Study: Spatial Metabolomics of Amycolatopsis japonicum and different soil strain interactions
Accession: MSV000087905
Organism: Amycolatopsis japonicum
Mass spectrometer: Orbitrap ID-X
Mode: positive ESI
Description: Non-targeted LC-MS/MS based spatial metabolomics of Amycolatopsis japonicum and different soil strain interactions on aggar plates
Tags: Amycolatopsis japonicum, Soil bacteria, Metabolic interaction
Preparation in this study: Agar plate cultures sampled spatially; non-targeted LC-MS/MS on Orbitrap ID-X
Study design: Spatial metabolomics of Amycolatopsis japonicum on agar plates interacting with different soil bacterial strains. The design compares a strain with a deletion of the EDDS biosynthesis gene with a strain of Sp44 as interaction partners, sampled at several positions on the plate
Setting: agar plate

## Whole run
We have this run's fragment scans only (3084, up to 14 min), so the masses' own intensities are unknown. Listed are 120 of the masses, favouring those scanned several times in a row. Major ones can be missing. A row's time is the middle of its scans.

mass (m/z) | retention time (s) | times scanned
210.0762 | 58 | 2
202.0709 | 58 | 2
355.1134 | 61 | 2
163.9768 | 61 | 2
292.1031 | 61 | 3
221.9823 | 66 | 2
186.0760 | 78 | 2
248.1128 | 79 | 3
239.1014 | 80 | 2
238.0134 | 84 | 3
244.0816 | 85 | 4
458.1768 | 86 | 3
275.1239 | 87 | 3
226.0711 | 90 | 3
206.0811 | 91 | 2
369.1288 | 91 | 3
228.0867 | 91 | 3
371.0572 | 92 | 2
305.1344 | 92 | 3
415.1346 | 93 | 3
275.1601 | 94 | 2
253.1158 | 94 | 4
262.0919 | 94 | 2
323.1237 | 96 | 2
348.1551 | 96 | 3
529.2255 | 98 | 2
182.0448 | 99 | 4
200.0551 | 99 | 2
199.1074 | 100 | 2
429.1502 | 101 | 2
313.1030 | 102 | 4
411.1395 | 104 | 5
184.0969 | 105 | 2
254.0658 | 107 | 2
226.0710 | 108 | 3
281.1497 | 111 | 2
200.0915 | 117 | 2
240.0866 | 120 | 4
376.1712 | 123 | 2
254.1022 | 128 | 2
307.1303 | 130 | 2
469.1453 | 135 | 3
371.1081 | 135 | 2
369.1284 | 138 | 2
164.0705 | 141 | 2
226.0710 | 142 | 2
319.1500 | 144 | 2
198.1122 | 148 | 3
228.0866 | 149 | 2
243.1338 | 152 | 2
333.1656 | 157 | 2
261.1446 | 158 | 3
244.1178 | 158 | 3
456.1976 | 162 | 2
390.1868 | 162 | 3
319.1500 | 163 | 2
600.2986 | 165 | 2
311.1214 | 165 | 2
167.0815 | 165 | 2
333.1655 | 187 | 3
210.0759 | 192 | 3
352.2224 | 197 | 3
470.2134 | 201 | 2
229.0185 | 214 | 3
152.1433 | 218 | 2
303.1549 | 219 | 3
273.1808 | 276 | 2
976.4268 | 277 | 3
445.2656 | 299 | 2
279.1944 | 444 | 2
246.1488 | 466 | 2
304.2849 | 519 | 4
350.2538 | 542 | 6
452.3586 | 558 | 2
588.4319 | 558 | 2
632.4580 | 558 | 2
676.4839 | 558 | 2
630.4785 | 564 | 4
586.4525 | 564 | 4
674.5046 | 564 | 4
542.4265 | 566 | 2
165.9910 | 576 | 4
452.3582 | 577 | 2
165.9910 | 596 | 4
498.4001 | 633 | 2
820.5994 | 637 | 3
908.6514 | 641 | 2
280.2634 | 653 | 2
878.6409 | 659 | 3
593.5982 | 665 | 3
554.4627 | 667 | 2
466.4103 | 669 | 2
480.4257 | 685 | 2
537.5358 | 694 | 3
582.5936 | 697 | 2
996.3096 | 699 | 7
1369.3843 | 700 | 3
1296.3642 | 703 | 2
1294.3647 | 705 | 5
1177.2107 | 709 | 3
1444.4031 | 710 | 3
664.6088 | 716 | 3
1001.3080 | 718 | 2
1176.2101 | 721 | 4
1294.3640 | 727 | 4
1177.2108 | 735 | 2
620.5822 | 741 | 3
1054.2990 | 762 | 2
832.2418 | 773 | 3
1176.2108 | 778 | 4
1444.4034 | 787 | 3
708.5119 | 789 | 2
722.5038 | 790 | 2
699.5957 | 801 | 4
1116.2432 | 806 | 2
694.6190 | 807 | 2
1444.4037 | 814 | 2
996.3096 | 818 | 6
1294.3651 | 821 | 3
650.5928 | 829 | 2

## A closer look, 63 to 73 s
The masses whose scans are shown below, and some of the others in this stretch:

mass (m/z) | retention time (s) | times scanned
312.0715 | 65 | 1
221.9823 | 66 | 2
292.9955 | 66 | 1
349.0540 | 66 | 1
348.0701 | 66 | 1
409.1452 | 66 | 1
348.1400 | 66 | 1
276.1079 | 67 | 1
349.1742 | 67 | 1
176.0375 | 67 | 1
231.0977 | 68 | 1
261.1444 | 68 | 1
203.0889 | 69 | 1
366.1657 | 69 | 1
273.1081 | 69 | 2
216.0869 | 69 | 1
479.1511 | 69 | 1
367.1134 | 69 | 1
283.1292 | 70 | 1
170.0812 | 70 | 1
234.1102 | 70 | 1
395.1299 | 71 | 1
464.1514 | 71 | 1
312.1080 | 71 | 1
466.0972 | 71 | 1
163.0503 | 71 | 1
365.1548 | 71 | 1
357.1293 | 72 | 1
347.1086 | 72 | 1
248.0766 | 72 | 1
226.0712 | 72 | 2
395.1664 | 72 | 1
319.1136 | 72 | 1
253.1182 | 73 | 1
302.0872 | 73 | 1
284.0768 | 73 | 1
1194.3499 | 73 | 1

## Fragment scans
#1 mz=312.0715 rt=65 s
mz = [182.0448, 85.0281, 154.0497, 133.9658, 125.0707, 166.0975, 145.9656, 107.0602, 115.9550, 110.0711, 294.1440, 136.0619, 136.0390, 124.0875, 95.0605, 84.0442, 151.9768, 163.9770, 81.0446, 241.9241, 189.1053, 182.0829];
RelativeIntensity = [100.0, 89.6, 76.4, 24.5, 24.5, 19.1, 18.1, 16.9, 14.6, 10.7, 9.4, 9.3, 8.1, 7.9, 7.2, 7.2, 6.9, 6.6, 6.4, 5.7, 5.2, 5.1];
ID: Best ion formula, uncertain: C13H14NO8+. Another ion of the same compound would help confirm this. Estimated probability 0.53.
Peak formulas, by exact mass:
- 182.0448 = C8H8NO4+
- 154.0497 = C7H8NO3+
- 136.0390 = C7H6NO2+
- 85.0281 = C4H5O2+
- 84.0442 = C4H6NO+

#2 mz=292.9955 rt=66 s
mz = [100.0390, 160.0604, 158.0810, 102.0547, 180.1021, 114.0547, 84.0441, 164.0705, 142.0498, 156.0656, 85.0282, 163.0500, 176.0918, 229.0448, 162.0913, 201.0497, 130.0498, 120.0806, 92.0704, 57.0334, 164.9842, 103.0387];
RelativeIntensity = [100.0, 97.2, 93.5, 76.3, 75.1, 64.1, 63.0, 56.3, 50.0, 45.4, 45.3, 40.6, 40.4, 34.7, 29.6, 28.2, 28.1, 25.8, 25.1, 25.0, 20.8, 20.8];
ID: Likely inorganic or metal-containing ion. A better scan would help confirm this. Estimated probability 0.78.

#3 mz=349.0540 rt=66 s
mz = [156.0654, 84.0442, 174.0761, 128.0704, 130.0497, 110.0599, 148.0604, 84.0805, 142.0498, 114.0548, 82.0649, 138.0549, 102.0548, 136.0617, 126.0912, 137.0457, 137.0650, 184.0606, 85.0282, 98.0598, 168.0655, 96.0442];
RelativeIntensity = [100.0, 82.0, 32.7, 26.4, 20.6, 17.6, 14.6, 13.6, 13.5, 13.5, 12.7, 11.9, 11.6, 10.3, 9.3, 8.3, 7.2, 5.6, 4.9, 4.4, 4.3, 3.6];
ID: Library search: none. Tentative formulas, best first: C10H14N4O8P+, score 0.67. The first would be C10H13N4O8P as [M+H]+. Under C10H14N4O8P+: fragment formulas: 184.0606 C8H10NO4+, 174.0761 C7H12NO4+, 168.0655 C8H10NO3+, 156.0654 C7H10NO3+, 148.0604 C5H10NO4+, 142.0498 C6H8NO3+, 138.0549 C7H8NO2+, 137.0457 C5H5N4O+, 130.0497 C5H8NO3+, 128.0704 C6H10NO2+, 126.0912 C7H12NO+, 114.0548 C5H8NO2+, 110.0599 C6H8NO+, 102.0548 C4H8NO2+, 98.0598 C5H8NO+, 85.0282 C4H5O2+, 84.0805 C5H10N+, 84.0442 C4H6NO+, 82.0649 C5H8N+.

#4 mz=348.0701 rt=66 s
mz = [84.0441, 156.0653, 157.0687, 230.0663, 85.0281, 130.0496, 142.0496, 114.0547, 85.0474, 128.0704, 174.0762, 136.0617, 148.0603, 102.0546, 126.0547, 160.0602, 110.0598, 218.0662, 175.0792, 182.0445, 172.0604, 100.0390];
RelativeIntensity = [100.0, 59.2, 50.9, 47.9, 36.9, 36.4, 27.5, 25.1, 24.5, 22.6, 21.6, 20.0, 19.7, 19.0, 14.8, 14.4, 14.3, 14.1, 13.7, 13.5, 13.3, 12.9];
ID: [M+H]+ of C10H14N5O7P; probably adenosine 5'-monophosphate, Nc1ncnc2c1ncn2C1OC(COP(=O)(O)O)C(O)C1O or a near isomer. A better scan would help confirm this. Estimated probability 0.85.
Chance of each structure for C10H14N5O7P [M+H]+:
- adenosine 5'-monophosphate, Nc1ncnc2c1ncn2C1OC(COP(=O)(O)O)C(O)C1O (0.45)
- 2'-Adenylic acid, Nc1ncnc2c1ncn2C1OC(CO)C(O)C1OP(=O)(O)O (0.14)
- 3'-AMP, Nc1ncnc2c1ncn2C1OC(CO)C(OP(=O)(O)O)C1O (0.13)
- Nc1ncnc2c1ncn2C1OC(C(O)P(=O)(O)O)C(O)C1O (0.04)
- not listed (0.24)
Peak formulas, by exact mass:
- 182.0445 = C8H8NO4+
- 172.0604 = C7H10NO4+
- 160.0602 = C6H10NO4+
- 156.0653 = C7H10NO3+
- 148.0603 = C5H10NO4+
- 142.0496 = C6H8NO3+
- 136.0617 = C5H6N5+
- 130.0496 = C5H8NO3+
- 128.0704 = C6H10NO2+
- 126.0547 = C6H8NO2+
- 114.0547 = C5H8NO2+
- 110.0598 = C6H8NO+
- 102.0546 = C4H8NO2+
- 100.0390 = C4H6NO2+
- 85.0281 = C4H5O2+
- 84.0441 = C4H6NO+

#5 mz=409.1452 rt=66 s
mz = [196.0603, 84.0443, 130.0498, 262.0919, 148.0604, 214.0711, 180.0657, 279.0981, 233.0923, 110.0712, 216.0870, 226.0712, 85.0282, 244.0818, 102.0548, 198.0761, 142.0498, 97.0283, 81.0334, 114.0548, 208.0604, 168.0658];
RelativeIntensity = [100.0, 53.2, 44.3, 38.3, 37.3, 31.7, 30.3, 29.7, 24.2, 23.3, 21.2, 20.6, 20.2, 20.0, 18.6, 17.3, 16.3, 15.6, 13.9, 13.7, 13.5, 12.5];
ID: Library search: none. Tentative formulas, best first: C15H25N2O11+, score 0.86. The first would be C15H24N2O11 as [M+H]+. Under C15H25N2O11+: peaks explained: 279.0981 C13H15N2O5+, 262.0919 C10H16NO7+, 244.0818 C10H14NO6+, 233.0923 C12H13N2O3+, 226.0712 C10H12NO5+, 216.0870 C9H14NO5+, 214.0711 C9H12NO5+, 208.0604 C10H10NO4+, 198.0761 C9H12NO4+, 196.0603 C9H10NO4+, 180.0657 C9H10NO3+, 168.0658 C8H10NO3+, 148.0604 C5H10NO4+, 142.0498 C6H8NO3+, 130.0498 C5H8NO3+, 114.0548 C5H8NO2+, 102.0548 C4H8NO2+, 97.0283 C5H5O2+, 85.0282 C4H5O2+, 84.0443 C4H6NO+, 81.0334 C5H5O+.

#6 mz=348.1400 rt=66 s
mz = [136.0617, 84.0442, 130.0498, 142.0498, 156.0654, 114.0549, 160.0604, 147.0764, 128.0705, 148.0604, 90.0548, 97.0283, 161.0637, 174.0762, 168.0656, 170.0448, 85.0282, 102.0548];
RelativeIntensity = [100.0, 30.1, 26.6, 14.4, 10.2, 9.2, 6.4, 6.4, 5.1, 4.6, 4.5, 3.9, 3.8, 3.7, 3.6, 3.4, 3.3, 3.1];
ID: Best ion formula, uncertain: C13H22N3O8+.

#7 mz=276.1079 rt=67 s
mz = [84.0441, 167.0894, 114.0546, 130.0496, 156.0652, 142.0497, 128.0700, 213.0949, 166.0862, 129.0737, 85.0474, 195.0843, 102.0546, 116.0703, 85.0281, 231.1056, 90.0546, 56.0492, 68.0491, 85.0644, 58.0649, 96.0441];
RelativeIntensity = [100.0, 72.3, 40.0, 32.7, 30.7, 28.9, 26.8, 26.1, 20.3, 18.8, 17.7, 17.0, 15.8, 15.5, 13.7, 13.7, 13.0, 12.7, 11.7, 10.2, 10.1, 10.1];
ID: Likely formula C11H17NO7 ([M+H]+, ion C11H18NO7+). Estimated probability 0.79. Likely class: Carboxylic acids and derivatives.
Chance of each structure for C11H17NO7 [M+H]+:
- 2-[[(4R)-4-carboxypentanoyl]amino]pentanedioic acid, CC(CCC(=O)NC(CCC(=O)O)C(=O)O)C(=O)O (0.06)
- 2-(5-carboxypentanoylamino)pentanedioic acid, O=C(O)CCCCC(=O)NC(CCC(=O)O)C(=O)O (in silico) (0.05)
- not listed (0.89)
Peak formulas, by exact mass:
- 166.0862 = C9H12NO2+
- 156.0652 = C7H10NO3+
- 142.0497 = C6H8NO3+
- 130.0496 = C5H8NO3+
- 128.0700 = C6H10NO2+
- 116.0703 = C5H10NO2+
- 114.0546 = C5H8NO2+
- 102.0546 = C4H8NO2+
- 96.0441 = C5H6NO+
- 90.0546 = C3H8NO2+
- 85.0644 = C5H9O+
- 85.0281 = C4H5O2+
- 84.0441 = C4H6NO+
- 68.0491 = C4H6N+
- 58.0649 = C3H8N+
- 56.0492 = C3H6N+

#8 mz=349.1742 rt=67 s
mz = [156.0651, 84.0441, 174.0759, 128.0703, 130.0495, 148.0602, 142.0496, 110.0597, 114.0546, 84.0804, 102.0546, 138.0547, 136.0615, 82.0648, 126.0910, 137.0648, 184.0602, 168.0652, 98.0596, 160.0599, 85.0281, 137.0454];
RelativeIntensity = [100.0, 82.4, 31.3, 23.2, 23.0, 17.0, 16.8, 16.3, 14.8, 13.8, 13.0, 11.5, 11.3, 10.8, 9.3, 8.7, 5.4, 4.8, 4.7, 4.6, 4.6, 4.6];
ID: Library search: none. No confident formula. Low-mass fragments fit 174.0759 C7H12NO4+, 156.0651 C7H10NO3+, 148.0602 C5H10NO4+, 142.0496 C6H8NO3+, 138.0547 C7H8NO2+, 136.0615 C5H6N5+, 130.0495 C5H8NO3+, 128.0703 C6H10NO2+, 126.0910 C7H12NO+, 114.0546 C5H8NO2+, 110.0597 C6H8NO+, 102.0546 C4H8NO2+, 84.0804 C5H10N+, 84.0441 C4H6NO+, 82.0648 C5H8N+. Possible markers: 84.0441 (glutamate or glutamine fragment).

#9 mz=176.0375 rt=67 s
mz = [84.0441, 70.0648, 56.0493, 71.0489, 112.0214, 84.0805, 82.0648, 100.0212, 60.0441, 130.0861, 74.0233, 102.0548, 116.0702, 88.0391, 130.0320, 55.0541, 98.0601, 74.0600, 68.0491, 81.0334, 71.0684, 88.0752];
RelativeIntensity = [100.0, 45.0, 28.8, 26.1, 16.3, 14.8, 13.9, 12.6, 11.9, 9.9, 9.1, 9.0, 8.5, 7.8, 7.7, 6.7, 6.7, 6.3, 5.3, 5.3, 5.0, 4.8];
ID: Ion formula C6H10NO3S+; adduct and structure open. Estimated probability 0.96.
Peak formulas, by exact mass:
- 130.0320 = C5H8NOS+ loss of CH2O2
- 116.0702 = C5H10NO2+ loss of COS
- 112.0214 = C5H6NS+ loss of CH2O2 + H2O
- 102.0548 = C4H8NO2+ loss of C2H2OS
- 100.0212 = C4H6NS+ loss of C2H4O3
- 98.0601 = C5H8NO+ loss of CH2O2S
- 88.0752 = C4H10NO+ loss of C2O2S
- 88.0391 = C3H6NO2+ loss of C3H4OS
- 84.0805 = C5H10N+ loss of CO3S
- 84.0441 = C4H6NO+ loss of C2H4O2S
- 82.0648 = C5H8N+ loss of CH2O3S
- 81.0334 = C5H5O+ loss of CH5NO2S
- 74.0600 = C3H8NO+
- 74.0233 = C2H4NO2+
- 71.0489 = C4H7O+
- 70.0648 = C4H8N+
- 68.0491 = C4H6N+
- 60.0441 = C2H6NO+
- 56.0493 = C3H6N+
- 55.0541 = C4H7+

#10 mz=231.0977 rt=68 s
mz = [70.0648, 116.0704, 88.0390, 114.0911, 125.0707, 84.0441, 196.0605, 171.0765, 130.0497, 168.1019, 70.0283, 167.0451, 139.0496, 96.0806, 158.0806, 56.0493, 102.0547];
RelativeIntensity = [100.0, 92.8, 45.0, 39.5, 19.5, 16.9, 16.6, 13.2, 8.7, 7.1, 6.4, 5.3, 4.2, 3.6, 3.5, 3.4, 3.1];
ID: [M+H]+ of C9H14N2O5; a weak lead is Aspartyl-proline, NC(CC(=O)O)C(=O)N1CCCC1C(=O)O or something close to it. Estimated probability 0.61. Likely class: Carboxylic acids and derivatives.
Peak formulas, by exact mass:
- 196.0605 = C9H10NO4+ loss of H2O + NH3
- 171.0765 = C7H11N2O3+ loss of C2H4O2
- 167.0451 = C7H7N2O3+
- 139.0496 = C6H7N2O2+ loss of C3H8O3
- 130.0497 = C5H8NO3+
- 125.0707 = C6H9N2O+
- 116.0704 = C5H10NO2+
- 114.0911 = C6H12NO+
- 88.0390 = C3H6NO2+
- 84.0441 = C4H6NO+
- 70.0648 = C4H8N+
- 70.0283 = C3H4NO+

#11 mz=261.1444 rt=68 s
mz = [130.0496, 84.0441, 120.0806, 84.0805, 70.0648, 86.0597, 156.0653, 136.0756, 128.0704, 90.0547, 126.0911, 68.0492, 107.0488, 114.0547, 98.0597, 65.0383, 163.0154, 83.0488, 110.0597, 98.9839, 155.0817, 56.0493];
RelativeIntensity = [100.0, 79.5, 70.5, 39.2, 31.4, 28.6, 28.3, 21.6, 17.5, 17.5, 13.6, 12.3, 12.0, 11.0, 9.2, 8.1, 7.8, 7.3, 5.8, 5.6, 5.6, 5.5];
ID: Likely formula C11H20N2O5 ([M+H]+, ion C11H21N2O5+). Estimated probability 0.92. Likely class: Carboxylic acids and derivatives.
Peak formulas, by exact mass:
- 156.0653 = C7H10NO3+
- 155.0817 = C7H11N2O2+
- 136.0756 = C8H10NO+
- 130.0496 = C5H8NO3+
- 128.0704 = C6H10NO2+
- 126.0911 = C7H12NO+
- 120.0806 = C8H10N+
- 114.0547 = C5H8NO2+
- 110.0597 = C6H8NO+
- 107.0488 = C7H7O+
- 98.0597 = C5H8NO+
- 90.0547 = C3H8NO2+
- 86.0597 = C4H8NO+
- 84.0805 = C5H10N+
- 84.0441 = C4H6NO+
- 83.0488 = C5H7O+
- 70.0648 = C4H8N+
- 68.0492 = C4H6N+
- 65.0383 = C5H5+
- 56.0493 = C3H6N+

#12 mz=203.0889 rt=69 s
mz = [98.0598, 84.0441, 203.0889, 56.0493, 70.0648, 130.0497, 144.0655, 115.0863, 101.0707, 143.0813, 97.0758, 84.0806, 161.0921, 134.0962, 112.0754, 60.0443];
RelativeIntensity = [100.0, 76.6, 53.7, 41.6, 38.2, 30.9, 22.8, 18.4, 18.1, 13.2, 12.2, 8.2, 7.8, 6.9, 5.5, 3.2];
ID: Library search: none. No confident formula. Low-mass fragments fit 161.0921 C6H13N2O3+, 144.0655 C6H10NO3+, 143.0813 C6H11N2O2+, 130.0497 C5H8NO3+, 112.0754 C6H10NO+, 101.0707 C4H9N2O+, 98.0598 C5H8NO+, 97.0758 C5H9N2+, 84.0806 C5H10N+, 84.0441 C4H6NO+, 70.0648 C4H8N+, 56.0493 C3H6N+. Possible markers: 84.0441 (glutamate or glutamine fragment), 70.0648 (proline immonium).

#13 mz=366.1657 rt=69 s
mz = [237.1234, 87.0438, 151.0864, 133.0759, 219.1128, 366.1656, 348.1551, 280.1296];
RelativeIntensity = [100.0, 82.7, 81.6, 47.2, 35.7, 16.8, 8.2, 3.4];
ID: Level 4: C17H23N3O6 | [M+H]+.
Peak formulas, by exact mass:
- 366.1656 = C17H24N3O6+ (precursor)
- 348.1551 = C17H22N3O5+ loss of H2O
- 237.1234 = C12H17N2O3+
- 219.1128 = C12H15N2O2+
- 151.0864 = C8H11N2O+
- 133.0759 = C8H9N2+
- 87.0438 = C4H7O2+

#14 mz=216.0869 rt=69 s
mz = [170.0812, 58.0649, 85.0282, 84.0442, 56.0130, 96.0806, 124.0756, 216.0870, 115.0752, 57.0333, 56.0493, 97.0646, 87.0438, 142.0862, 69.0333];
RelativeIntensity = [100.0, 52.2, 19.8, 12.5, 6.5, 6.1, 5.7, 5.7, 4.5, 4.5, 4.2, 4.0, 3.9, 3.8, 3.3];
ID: Ion formula C9H14NO5+; adduct and structure open. Estimated probability 1.00. Likely class: Carboxylic acids and derivatives.
Peak formulas, by exact mass:
- 216.0870 = C9H14NO5+ (precursor)
- 170.0812 = C8H12NO3+ loss of CH2O2
- 124.0756 = C7H10NO+ loss of C2H4O4
- 115.0752 = C6H11O2+
- 97.0646 = C6H9O+
- 96.0806 = C6H10N+
- 85.0282 = C4H5O2+
- 84.0442 = C4H6NO+
- 58.0649 = C3H8N+
- 57.0333 = C3H5O+
- 56.0493 = C3H6N+
- 56.0130 = C2H2NO+

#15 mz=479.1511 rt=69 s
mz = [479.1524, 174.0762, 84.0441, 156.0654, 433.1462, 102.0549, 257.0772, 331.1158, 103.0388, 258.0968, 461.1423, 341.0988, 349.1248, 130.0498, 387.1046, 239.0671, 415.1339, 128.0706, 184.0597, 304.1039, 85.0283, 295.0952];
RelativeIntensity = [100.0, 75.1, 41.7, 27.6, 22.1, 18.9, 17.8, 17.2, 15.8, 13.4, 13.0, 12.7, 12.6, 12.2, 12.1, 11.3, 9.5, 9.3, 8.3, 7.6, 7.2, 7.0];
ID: Best ion formula, uncertain: C18H27N2O13+. Estimated probability 0.60. Likely class: Carboxylic acids and derivatives.
Peak formulas, by exact mass:
- 479.1524 = C18H27N2O13+ (precursor)
- 415.1339 = C17H23N2O10+ loss of CH2O2 + H2O
- 304.1039 = C15H16N2O5+•
- 258.0968 = C11H16NO6+
- 257.0772 = C10H13N2O6+
- 184.0597 = C8H10NO4+
- 174.0762 = C7H12NO4+
- 156.0654 = C7H10NO3+
- 130.0498 = C5H8NO3+
- 128.0706 = C6H10NO2+
- 103.0388 = C4H7O3+
- 102.0549 = C4H8NO2+
- 85.0283 = C4H5O2+
- 84.0441 = C4H6NO+

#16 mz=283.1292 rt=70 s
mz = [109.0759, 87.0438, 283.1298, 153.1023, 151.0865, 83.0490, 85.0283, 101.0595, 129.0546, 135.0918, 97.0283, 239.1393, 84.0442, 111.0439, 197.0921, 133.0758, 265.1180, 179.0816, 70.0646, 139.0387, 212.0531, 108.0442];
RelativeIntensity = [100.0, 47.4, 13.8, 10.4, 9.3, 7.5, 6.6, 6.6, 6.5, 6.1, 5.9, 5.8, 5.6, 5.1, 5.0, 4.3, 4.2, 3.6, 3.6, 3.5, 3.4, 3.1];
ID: Best ion formula, uncertain: C13H19N2O5+. Estimated probability 0.81.
Peak formulas, by exact mass:
- 283.1298 = C13H19N2O5+ (precursor)
- 265.1180 = C13H17N2O4+ loss of H2O
- 239.1393 = C12H19N2O3+ loss of CO2
- 197.0921 = C9H13N2O3+ loss of C4H6O2
- 153.1023 = C8H13N2O+
- 151.0865 = C8H11N2O+
- 135.0918 = C8H11N2+
- 133.0758 = C8H9N2+
- 129.0546 = C6H9O3+
- 111.0439 = C6H7O2+
- 109.0759 = C6H9N2+
- 101.0595 = C5H9O2+
- 97.0283 = C5H5O2+
- 87.0438 = C4H7O2+
- 85.0283 = C4H5O2+
- 84.0442 = C4H6NO+
- 83.0490 = C5H7O+

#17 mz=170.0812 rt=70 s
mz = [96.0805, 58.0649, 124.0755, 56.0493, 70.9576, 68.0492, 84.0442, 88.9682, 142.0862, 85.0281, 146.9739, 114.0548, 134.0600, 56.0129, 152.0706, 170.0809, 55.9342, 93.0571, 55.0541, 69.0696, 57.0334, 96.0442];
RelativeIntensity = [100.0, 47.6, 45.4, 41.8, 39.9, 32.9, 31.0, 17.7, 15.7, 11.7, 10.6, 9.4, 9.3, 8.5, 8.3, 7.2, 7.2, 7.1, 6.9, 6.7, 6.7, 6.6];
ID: Ion formula C8H12NO3+; adduct and structure open. Estimated probability 0.99.
Peak formulas, by exact mass:
- 170.0809 = C8H12NO3+ (precursor)
- 152.0706 = C8H10NO2+ loss of H2O
- 142.0862 = C7H12NO2+ loss of CO
- 134.0600 = C8H8NO+ loss of 2 H2O
- 124.0755 = C7H10NO+ loss of CH2O2
- 114.0548 = C5H8NO2+ loss of C3H4O
- 96.0805 = C6H10N+ loss of C2H2O3
- 96.0442 = C5H6NO+ loss of C3H6O2
- 85.0281 = C4H5O2+ loss of C4H7NO
- 84.0442 = C4H6NO+ loss of C4H6O2
- 69.0696 = C5H9+
- 68.0492 = C4H6N+
- 58.0649 = C3H8N+
- 57.0334 = C3H5O+
- 56.0493 = C3H6N+
- 56.0129 = C2H2NO+
- 55.0541 = C4H7+

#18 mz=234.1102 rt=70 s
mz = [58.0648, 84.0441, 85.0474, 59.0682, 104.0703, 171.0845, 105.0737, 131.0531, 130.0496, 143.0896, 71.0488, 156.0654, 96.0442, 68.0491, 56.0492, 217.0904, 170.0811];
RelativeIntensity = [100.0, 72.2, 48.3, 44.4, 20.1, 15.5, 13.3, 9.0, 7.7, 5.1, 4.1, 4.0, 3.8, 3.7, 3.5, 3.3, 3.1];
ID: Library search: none. No confident formula. Low-mass fragments fit 130.0496 C5H8NO3+, 104.0703 C4H10NO2+, 84.0441 C4H6NO+, 58.0648 C3H8N+. Possible markers: 84.0441 (glutamate or glutamine fragment).

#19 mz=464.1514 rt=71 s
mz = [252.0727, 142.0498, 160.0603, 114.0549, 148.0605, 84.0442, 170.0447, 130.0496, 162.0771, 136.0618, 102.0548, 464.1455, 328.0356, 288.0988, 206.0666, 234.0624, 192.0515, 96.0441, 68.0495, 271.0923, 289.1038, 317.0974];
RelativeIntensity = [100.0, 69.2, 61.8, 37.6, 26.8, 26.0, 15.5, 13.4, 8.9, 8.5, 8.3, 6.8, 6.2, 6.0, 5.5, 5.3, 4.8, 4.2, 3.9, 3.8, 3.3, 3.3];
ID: Best ion formula, uncertain: C17H26N3O12+. Estimated probability 0.51.
Peak formulas, by exact mass:
- 464.1455 = C17H26N3O12+ (precursor)
- 252.0727 = C11H12N2O5+•
- 170.0447 = C7H8NO4+
- 160.0603 = C6H10NO4+
- 148.0605 = C5H10NO4+
- 142.0498 = C6H8NO3+
- 130.0496 = C5H8NO3+
- 114.0549 = C5H8NO2+
- 102.0548 = C4H8NO2+
- 96.0441 = C5H6NO+
- 84.0442 = C4H6NO+

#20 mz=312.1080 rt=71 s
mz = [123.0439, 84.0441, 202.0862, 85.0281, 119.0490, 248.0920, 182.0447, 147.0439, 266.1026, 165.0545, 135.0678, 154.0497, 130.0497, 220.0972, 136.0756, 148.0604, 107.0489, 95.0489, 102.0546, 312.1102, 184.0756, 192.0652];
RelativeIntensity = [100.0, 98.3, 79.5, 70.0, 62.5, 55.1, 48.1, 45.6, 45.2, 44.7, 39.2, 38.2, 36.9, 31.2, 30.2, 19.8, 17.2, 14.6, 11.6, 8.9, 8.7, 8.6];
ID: Likely formula C14H17NO7 ([M+H]+, ion C14H18NO7+). Estimated probability 0.97. Likely class: Carboxylic acids and derivatives.
Chance of each structure for C14H17NO7 [M+H]+:
- O=C(O)CCC(NC(Cc1ccc(O)cc1)C(=O)O)C(=O)O (0.15)
- not listed (0.85)
Peak formulas, by exact mass:
- 312.1102 = C14H18NO7+ (precursor)
- 266.1026 = C13H16NO5+ loss of CH2O2
- 248.0920 = C13H14NO4+ loss of CH2O2 + H2O
- 220.0972 = C12H14NO3+ loss of C2H4O4
- 202.0862 = C12H12NO2+
- 192.0652 = C10H10NO3+
- 184.0756 = C12H10NO+
- 182.0447 = C8H8NO4+
- 165.0545 = C9H9O3+
- 154.0497 = C7H8NO3+
- 148.0604 = C5H10NO4+
- 147.0439 = C9H7O2+
- 136.0756 = C8H10NO+
- 135.0678 = C8H9NO+•
- 130.0497 = C5H8NO3+
- 123.0439 = C7H7O2+
- 119.0490 = C8H7O+
- 107.0489 = C7H7O+
- 102.0546 = C4H8NO2+
- 95.0489 = C6H7O+
- 85.0281 = C4H5O2+
- 84.0441 = C4H6NO+

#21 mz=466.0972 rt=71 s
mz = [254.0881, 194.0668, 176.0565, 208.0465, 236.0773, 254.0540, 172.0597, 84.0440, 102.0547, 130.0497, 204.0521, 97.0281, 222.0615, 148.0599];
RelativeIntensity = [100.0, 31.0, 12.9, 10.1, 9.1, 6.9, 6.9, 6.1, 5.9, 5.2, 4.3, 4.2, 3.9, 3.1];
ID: Best ion formula, uncertain: C14H21N5O11P+. Estimated probability 0.76.
Peak formulas, by exact mass:
- 254.0881 = C9H12N5O4+
- 254.0540 = C6H13N3O6P+
- 236.0773 = C9H10N5O3+
- 208.0465 = C7H6N5O3+
- 194.0668 = C7H8N5O2+
- 176.0565 = C7H6N5O+
- 130.0497 = C5H8NO3+
- 102.0547 = C4H8NO2+
- 97.0281 = C5H5O2+
- 84.0440 = C4H6NO+

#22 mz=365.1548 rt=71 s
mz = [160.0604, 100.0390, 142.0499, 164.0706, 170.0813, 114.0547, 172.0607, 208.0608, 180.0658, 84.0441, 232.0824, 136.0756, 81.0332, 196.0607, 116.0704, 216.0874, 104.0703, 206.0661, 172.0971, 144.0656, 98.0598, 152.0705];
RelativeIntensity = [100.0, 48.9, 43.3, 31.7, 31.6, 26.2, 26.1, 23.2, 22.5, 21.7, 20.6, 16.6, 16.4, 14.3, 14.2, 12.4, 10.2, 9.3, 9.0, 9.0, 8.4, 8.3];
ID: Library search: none. No confident formula. Low-mass fragments fit 172.0971 C8H14NO3+, 170.0813 C8H12NO3+, 160.0604 C6H10NO4+, 152.0705 C8H10NO2+, 144.0656 C6H10NO3+, 142.0499 C6H8NO3+, 136.0756 C8H10NO+, 116.0704 C5H10NO2+, 114.0547 C5H8NO2+, 104.0703 C4H10NO2+, 100.0390 C4H6NO2+, 98.0598 C5H8NO+, 84.0441 C4H6NO+, 81.0332 C5H5O+. Possible markers: 136.0756 (tyrosine immonium), 84.0441 (glutamate or glutamine fragment).

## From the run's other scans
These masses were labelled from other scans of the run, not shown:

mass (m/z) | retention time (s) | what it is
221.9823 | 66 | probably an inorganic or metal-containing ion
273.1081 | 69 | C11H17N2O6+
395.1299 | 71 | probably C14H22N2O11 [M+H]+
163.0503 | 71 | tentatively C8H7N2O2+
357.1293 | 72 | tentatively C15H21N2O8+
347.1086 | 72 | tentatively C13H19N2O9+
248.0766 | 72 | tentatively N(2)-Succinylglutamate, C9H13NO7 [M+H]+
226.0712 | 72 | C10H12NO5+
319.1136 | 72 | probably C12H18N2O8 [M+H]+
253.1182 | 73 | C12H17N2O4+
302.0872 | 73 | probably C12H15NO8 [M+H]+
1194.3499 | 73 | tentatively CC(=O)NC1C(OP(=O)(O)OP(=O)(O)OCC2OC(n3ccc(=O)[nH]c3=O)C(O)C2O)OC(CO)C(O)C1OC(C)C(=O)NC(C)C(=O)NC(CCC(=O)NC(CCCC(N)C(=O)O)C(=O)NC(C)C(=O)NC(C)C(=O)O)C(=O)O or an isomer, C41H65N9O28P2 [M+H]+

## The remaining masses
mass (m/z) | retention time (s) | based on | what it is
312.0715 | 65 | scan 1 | tentatively C13H14NO8+
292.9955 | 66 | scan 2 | probably an inorganic or metal-containing ion
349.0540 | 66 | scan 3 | no label
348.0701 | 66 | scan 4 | likely adenosine 5'-monophosphate or an isomer, C10H14N5O7P [M+H]+
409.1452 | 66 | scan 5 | no label
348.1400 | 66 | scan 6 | tentatively C13H22N3O8+
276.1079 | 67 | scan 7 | probably C11H17NO7 [M+H]+
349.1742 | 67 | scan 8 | no label
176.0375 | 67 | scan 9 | C6H10NO3S+
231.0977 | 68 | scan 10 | tentatively Aspartyl-proline or an isomer, C9H14N2O5 [M+H]+
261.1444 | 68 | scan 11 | probably C11H20N2O5 [M+H]+
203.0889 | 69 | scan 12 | no label
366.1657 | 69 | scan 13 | probably C17H23N3O6 [M+H]+
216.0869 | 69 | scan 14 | C9H14NO5+
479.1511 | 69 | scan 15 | tentatively C18H27N2O13+
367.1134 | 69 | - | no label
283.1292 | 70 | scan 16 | tentatively C13H19N2O5+
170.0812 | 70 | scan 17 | C8H12NO3+
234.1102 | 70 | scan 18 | no label
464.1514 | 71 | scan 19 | tentatively C17H26N3O12+
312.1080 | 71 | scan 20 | probably C14H17NO7 [M+H]+
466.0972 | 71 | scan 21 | tentatively C14H21N5O11P+
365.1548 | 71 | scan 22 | no label
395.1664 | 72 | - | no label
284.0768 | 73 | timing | probably [M+H-H2O]+ of the molecule that gives 302.0872 (C12H15NO8)

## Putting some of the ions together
- At 73 s, 2 masses probably come from one molecule, C12H15NO8: 302.0872 [M+H]+ and 284.0768 [M+H-H2O]+.